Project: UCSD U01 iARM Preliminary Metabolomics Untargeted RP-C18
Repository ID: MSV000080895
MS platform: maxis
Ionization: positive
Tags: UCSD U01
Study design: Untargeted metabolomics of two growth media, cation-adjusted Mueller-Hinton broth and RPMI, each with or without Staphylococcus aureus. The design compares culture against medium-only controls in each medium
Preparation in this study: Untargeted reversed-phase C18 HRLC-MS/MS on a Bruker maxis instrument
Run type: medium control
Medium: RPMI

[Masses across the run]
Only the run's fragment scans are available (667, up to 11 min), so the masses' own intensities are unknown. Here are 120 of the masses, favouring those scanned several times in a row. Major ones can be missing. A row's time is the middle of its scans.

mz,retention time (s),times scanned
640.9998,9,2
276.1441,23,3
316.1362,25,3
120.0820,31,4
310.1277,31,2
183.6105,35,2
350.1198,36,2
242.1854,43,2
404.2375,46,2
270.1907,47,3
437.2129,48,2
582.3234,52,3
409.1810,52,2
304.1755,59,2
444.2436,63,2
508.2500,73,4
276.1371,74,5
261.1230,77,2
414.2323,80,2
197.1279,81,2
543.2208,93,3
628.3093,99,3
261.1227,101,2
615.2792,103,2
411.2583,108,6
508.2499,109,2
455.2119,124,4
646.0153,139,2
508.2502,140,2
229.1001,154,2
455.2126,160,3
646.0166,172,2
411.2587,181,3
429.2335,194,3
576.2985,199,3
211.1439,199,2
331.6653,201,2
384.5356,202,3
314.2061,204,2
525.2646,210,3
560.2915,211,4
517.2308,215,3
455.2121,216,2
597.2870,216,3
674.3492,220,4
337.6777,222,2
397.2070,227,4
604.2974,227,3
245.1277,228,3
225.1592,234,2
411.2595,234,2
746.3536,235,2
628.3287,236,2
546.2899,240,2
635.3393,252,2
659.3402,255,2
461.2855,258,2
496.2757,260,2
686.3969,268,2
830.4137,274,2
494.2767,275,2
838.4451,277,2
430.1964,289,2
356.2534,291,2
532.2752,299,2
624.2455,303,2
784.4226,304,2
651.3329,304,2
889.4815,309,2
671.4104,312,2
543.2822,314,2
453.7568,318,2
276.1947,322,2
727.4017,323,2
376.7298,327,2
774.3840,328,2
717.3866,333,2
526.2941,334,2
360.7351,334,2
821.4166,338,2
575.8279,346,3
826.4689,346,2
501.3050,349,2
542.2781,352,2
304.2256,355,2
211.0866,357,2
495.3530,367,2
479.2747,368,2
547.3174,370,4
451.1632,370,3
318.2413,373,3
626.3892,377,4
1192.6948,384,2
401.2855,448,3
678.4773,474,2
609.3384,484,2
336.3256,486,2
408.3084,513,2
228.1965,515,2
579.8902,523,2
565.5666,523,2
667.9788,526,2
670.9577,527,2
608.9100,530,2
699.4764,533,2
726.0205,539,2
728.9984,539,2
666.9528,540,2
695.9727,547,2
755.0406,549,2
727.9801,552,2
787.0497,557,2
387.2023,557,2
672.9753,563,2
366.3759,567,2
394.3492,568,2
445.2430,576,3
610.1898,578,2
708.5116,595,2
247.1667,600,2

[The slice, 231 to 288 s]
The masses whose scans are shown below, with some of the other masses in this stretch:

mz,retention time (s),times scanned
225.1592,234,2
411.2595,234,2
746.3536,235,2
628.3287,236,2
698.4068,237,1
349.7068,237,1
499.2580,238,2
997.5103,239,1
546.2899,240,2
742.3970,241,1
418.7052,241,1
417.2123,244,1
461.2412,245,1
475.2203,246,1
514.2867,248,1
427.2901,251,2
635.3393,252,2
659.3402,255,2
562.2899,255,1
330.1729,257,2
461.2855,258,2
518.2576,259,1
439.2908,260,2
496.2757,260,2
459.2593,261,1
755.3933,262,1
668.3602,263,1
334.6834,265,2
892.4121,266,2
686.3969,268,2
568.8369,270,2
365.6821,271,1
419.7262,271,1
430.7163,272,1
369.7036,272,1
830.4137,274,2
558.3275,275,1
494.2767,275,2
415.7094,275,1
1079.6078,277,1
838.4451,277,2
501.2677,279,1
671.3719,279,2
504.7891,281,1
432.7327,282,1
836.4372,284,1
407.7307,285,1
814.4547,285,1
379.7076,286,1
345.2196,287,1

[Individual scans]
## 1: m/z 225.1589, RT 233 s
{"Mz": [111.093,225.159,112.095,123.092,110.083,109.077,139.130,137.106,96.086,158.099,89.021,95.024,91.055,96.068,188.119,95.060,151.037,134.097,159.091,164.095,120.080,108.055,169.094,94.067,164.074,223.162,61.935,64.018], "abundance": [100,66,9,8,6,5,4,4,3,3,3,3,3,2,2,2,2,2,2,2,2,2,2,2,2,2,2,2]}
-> The ion is C12H21N2O2+. A better scan would help confirm this.
Peak assignments:
109.077 C6H9N2+
111.093 C6H11N2+
123.092 C7H11N2+
225.159 precursor

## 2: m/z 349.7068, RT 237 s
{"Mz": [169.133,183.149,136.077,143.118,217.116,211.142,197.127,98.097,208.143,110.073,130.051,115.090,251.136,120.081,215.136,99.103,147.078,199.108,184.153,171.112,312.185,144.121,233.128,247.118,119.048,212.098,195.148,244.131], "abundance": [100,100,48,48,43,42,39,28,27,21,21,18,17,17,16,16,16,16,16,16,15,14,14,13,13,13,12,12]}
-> Small ions: 98.097 C6H12N+. No confident formula. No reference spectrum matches.

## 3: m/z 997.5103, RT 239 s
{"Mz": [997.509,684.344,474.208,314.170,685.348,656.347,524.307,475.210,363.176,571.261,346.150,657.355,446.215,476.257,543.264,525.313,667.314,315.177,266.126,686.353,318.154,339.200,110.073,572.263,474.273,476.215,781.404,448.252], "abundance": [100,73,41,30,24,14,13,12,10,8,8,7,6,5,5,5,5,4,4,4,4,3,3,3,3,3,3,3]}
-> Ion C46H69N12O13+, likely [M+H]+ of C46H68N12O13; structure open.
Candidates for C46H68N12O13 [M+H]+, with the chance of each:
CC(C)CC(NC(=O)C1CCCN1C(=O)C(CCC(N)=O)NC(=O)C(Cc1cnc[nH]1)NC(=O)C1CCCN1C(=O)C1CCC(=O)N1)C(=O)N1CCCC1C(=O)N1CCCC1C(=O)NC(C(=O)O)C(C)O (in silico) (0.08)
CCC(C)C(NC(=O)C1CCCN1C(=O)C(CCC(N)=O)NC(=O)C(Cc1cnc[nH]1)NC(=O)C1CCCN1C(=O)C1CCC(=O)N1)C(=O)N1CCCC1C(=O)N1CCCC1C(=O)NC(C(=O)O)C(C)O (in silico) (0.03)
not listed (0.89)

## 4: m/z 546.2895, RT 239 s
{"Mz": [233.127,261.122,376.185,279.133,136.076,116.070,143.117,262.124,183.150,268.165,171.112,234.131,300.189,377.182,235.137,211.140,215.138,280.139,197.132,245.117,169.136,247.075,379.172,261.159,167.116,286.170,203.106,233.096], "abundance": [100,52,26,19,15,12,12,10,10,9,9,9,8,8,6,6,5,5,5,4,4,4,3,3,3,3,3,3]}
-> Tentatively CC(N)C(=O)NC(C(=O)N1CCCC1C(=O)NC(Cc1ccc(O)cc1)C(=O)N1CCCC1C(=O)O)C(C)C or a related isomer (C27H39N5O7, [M+H]+). Likely class: Polypeptides.
Peak assignments:
116.070 C5H10NO2+
136.076 C8H10NO+
143.117 C7H15N2O+
183.150 C10H19N2O+
197.132 C15H17+
211.140 C6H19N4O4+
245.117 C15H17O3+
300.189 C9H26N5O6+
377.182 C18H25N4O5+

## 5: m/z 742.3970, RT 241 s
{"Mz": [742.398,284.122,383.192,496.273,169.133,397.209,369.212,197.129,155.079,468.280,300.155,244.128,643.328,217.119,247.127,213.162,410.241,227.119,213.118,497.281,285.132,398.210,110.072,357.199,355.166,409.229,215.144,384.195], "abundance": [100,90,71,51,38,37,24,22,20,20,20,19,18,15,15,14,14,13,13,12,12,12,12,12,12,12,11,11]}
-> Tentatively CCC(C)C(NC(=O)C(CCC(=O)O)NC(=O)CNC(=O)C1CCCN1C(=O)C(N)C(C)C)C(=O)NC(C(=O)NC(CCC(=O)O)C(=O)O)C(C)C or a related isomer (C33H55N7O12, [M+H]+).
Peak assignments:
110.072 C5H8N3+
169.133 C9H17N2O+
197.129 C10H17N2O2+
213.162 C11H21N2O2+
215.144 C15H19O+
227.119 C14H15N2O+
247.127 C10H19N2O5+
409.229 C16H33N4O8+
742.398 precursor

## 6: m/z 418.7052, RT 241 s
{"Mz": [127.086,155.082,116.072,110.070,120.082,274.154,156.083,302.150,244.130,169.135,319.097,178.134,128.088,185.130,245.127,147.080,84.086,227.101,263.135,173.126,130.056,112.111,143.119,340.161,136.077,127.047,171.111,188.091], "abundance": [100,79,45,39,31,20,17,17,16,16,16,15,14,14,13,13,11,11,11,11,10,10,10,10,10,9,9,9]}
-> Small ions: 116.072 C5H10NO2+, 112.111 C7H14N+. No confident formula. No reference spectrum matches.

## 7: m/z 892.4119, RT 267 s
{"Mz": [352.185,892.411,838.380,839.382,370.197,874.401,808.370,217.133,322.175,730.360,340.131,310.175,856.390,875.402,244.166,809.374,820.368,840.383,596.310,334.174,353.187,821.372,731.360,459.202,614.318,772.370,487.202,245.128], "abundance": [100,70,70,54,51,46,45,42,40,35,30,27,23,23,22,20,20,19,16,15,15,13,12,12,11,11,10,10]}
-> Losses from the precursor: H2O to 874.401, 2 H2O to 856.390, 3 H2O to 838.380, C6H10O5 to 730.360. No confident formula. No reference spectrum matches.

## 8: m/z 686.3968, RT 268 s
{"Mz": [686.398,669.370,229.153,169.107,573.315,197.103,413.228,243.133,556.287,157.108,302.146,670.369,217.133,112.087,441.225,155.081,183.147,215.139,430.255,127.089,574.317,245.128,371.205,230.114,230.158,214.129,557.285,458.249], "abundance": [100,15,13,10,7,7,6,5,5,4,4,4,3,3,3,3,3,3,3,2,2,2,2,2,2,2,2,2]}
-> Tentatively CCC(C)C(NC(=O)C1CCCN1C(=O)C(Cc1ccccc1)NC(=O)C1CCCN1C(=O)CNC(=O)C(N)CCCNC(=N)N)C(=O)O or a related isomer (C33H51N9O7, [M+H]+). Likely class: Polypeptides.
Peak assignments:
112.087 C5H10N3+
127.089 C6H11N2O+
157.108 C6H13N4O+
214.129 C8H16N5O2+
217.133 C13H17N2O+
556.287 C27H38N7O6+
669.370 C33H49N8O7+ (NH3 lost)
670.369 C32H48N9O7+ (CH4 lost)
686.398 precursor

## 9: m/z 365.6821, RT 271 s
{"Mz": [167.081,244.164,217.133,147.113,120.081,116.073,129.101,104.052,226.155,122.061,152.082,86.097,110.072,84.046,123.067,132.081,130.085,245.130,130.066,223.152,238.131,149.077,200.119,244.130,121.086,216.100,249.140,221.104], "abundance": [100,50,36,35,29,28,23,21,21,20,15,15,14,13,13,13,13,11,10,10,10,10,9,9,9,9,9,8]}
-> Small ions: 86.097 C5H12N+, 84.046 C4H6NO+. Commonly read as 86.097 (leucine or isoleucine immonium), though other structures fit. No confident formula. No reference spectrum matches.

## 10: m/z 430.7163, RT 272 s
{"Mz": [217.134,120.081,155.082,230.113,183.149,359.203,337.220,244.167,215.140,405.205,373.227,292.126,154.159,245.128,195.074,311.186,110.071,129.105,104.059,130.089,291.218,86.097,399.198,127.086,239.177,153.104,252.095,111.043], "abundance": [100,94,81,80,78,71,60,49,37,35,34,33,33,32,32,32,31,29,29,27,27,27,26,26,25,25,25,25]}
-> Small ions: 154.159 C10H20N+, 86.097 C5H12N+. Commonly read as 86.097 (leucine or isoleucine immonium), though other structures fit. No confident formula. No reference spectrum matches.

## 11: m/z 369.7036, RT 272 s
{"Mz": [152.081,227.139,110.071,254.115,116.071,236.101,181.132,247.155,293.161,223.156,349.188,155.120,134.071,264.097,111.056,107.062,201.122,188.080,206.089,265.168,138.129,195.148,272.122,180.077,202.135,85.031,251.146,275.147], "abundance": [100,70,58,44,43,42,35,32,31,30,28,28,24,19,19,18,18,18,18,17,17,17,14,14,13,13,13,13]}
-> Small ions: 138.129 C9H16N+, 116.071 C5H10NO2+, 85.031 C4H5O2+. No confident formula. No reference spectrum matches.

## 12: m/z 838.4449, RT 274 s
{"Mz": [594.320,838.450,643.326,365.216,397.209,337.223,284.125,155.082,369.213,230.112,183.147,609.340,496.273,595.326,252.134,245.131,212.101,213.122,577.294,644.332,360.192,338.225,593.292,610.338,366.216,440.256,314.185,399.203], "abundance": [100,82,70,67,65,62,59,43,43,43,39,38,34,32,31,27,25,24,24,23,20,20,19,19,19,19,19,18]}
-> Ion C41H60N9O10+, likely [M+H]+ of C41H59N9O10; structure open. Likely class: Peptidomimetics. A better scan would help confirm this.
Candidates for C41H59N9O10 [M+H]+, with the chance of each:
CCC(C)C(NC(=O)C1CCCN1C(=O)CNC(=O)C1CCCN1C(=O)C(Cc1ccccc1)NC(=O)C1CCCN1)C(=O)N1CCCC1C(=O)NC(CC(N)=O)C(=O)O (0.42)
CC(C)CC(NC(=O)C1CCCN1C(=O)CNC(=O)C1CCCN1C(=O)C(Cc1ccccc1)NC(=O)C1CCCN1)C(=O)N1CCCC1C(=O)NC(CC(N)=O)C(=O)O (in silico) (0.04)
not listed (0.54)
Peak assignments:
155.082 C7H11N2O2+
838.450 precursor

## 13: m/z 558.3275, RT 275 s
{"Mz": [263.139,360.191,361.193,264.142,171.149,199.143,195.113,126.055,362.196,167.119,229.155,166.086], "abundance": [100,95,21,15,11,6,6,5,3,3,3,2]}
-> [M+H]+ of C29H43N5O6; probably CC(C)C(N)C(=O)NC(C(=O)N1CCCC1C(=O)N1CCCC1C(=O)NC(Cc1ccccc1)C(=O)O)C(C)C or a near isomer. Likely class: Polypeptides.
Peak assignments:
126.055 C6H8NO2+
171.149 C9H19N2O+
195.113 C10H15N2O2+

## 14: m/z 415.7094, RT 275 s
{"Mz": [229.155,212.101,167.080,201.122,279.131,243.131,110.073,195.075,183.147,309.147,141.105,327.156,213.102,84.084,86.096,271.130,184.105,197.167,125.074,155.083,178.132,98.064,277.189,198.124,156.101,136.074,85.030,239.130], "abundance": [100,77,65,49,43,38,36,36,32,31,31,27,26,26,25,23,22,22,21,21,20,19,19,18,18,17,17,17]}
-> Small ions: 86.096 C5H12N+, 85.030 C4H5O2+. Commonly read as 86.096 (leucine or isoleucine immonium), though other structures fit. No confident formula. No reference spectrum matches.

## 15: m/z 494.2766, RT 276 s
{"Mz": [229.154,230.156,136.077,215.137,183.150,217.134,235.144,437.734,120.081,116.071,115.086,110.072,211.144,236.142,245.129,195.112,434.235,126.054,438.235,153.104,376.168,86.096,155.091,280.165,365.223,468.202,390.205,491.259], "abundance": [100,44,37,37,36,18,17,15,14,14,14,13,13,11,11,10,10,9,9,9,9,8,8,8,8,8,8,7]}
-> Small ions: 153.104 C8H13N2O+, 116.071 C5H10NO2+, 115.086 C5H11N2O+, 86.096 C5H12N+. No confident formula. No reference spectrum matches.

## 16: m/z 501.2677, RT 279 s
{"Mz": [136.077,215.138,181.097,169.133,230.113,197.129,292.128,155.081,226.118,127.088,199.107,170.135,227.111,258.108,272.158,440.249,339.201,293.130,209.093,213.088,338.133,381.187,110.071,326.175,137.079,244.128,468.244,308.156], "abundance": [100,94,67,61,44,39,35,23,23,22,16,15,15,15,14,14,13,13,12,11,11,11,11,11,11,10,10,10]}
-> No confident formula. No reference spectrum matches.

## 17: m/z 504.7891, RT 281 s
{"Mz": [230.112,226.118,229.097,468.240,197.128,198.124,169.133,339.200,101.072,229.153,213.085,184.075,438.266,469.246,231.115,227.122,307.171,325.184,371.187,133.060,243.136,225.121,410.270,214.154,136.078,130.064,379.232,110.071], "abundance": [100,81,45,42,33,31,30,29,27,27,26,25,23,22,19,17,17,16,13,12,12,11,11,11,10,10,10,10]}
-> Small ions: 101.072 C4H9N2O+. No confident formula. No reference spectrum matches.

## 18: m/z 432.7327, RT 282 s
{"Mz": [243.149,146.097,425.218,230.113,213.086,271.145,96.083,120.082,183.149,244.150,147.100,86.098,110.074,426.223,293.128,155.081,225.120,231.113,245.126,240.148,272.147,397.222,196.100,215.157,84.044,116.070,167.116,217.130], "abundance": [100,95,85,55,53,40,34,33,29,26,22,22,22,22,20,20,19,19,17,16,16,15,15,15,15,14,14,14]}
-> Small ions: 120.082 C8H10N+, 116.070 C5H10NO2+, 96.083 C6H10N+, 86.098 C5H12N+. Commonly read as 120.082 (phenylalanine immonium), 86.098 (leucine or isoleucine immonium), though other structures fit. No confident formula. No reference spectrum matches.

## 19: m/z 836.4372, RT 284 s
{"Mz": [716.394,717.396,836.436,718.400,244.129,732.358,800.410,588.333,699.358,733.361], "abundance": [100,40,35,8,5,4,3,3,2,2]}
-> Ion C37H63N7NaO13+, likely [M+Na]+ of C37H63N7O13; structure open. This ion alone may not settle the call.

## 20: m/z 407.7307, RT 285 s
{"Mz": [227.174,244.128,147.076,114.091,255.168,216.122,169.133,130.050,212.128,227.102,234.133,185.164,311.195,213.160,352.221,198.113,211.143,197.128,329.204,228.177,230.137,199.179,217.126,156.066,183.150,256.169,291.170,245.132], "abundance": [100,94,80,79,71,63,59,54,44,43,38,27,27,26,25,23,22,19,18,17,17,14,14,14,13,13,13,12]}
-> No confident formula. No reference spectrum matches.

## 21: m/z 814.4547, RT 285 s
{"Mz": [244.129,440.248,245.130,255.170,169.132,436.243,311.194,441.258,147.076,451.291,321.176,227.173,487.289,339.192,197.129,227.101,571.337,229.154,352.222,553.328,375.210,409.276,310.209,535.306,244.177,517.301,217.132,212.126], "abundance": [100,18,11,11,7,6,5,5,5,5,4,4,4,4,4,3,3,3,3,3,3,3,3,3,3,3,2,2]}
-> Comes out with scan 19, and the two masses fit one molecule, C37H63N7O13, as [M+Na]+ there and [M+H]+ here. So this ion is probably C37H64N7O13+.
Peak assignments:
147.076 C5H11N2O3+
311.194 C11H27N4O6+
321.176 C12H25N4O6+

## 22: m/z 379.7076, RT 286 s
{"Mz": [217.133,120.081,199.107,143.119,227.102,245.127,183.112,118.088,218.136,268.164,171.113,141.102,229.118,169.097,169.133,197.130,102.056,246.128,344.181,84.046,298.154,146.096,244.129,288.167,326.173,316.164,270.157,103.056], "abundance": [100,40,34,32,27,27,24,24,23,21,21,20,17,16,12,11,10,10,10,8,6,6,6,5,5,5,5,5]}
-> Small ions: 118.088 C5H12NO2+, 102.056 C4H8NO2+, 84.046 C4H6NO+. No confident formula. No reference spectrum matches.

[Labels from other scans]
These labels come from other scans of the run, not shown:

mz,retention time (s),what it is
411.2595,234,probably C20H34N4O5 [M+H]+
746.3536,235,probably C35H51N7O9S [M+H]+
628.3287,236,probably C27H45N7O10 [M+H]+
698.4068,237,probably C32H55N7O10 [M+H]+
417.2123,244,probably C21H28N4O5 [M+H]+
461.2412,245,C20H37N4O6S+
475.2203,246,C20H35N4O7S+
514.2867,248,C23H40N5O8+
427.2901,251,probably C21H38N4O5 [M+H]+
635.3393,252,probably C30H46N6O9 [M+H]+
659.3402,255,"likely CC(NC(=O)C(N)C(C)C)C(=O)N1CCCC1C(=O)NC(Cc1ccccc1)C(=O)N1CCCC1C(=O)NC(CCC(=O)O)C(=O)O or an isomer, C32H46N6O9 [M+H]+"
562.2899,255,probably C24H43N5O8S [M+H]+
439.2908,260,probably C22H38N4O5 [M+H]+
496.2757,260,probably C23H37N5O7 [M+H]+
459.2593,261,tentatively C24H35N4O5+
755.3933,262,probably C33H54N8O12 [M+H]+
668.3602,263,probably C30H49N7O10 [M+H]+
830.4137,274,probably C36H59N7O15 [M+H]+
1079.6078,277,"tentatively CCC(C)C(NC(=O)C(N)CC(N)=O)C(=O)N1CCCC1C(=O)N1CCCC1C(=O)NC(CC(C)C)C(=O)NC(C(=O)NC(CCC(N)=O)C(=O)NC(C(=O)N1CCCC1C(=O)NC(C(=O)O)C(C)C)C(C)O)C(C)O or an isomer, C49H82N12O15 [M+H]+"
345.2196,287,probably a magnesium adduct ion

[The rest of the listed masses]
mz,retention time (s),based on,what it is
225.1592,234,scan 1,probably C12H21N2O2+
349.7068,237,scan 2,not assigned
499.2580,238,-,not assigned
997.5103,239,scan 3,probably C46H68N12O13 [M+H]+
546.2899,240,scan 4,"tentatively CC(N)C(=O)NC(C(=O)N1CCCC1C(=O)NC(Cc1ccc(O)cc1)C(=O)N1CCCC1C(=O)O)C(C)C or an isomer, C27H39N5O7 [M+H]+"
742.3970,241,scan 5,"tentatively CCC(C)C(NC(=O)C(CCC(=O)O)NC(=O)CNC(=O)C1CCCN1C(=O)C(N)C(C)C)C(=O)NC(C(=O)NC(CCC(=O)O)C(=O)O)C(C)C or an isomer, C33H55N7O12 [M+H]+"
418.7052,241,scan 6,not assigned
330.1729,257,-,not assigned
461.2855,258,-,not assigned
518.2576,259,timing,probably [M+Na]+ of the molecule that gives 496.2757 (C23H37N5O7)
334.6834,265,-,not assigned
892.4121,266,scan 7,not assigned
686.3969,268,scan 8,"tentatively CCC(C)C(NC(=O)C1CCCN1C(=O)C(Cc1ccccc1)NC(=O)C1CCCN1C(=O)CNC(=O)C(N)CCCNC(=N)N)C(=O)O or an isomer, C33H51N9O7 [M+H]+"
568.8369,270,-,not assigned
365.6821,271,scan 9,not assigned
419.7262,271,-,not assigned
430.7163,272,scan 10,not assigned
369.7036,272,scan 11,not assigned
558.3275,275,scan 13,"likely CC(C)C(N)C(=O)NC(C(=O)N1CCCC1C(=O)N1CCCC1C(=O)NC(Cc1ccccc1)C(=O)O)C(C)C or an isomer, C29H43N5O6 [M+H]+"
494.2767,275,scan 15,not assigned
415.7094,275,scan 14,not assigned
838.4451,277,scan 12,probably C41H59N9O10 [M+H]+
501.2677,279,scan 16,not assigned
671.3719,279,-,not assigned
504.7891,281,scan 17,not assigned
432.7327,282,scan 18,not assigned
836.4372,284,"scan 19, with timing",probably [M+Na]+ of the molecule that gives 814.4547 (C37H63N7O13)
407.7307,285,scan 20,not assigned
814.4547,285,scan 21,probably C37H63N7O13 [M+H]+
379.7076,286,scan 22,not assigned

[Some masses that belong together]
- At 260 s, 2 masses probably come from one molecule, C23H37N5O7: 496.2757 [M+H]+ and 518.2576 [M+Na]+.
- At 285 s, 2 masses probably come from one molecule, C37H63N7O13: 814.4547 [M+H]+ and 836.4372 [M+Na]+.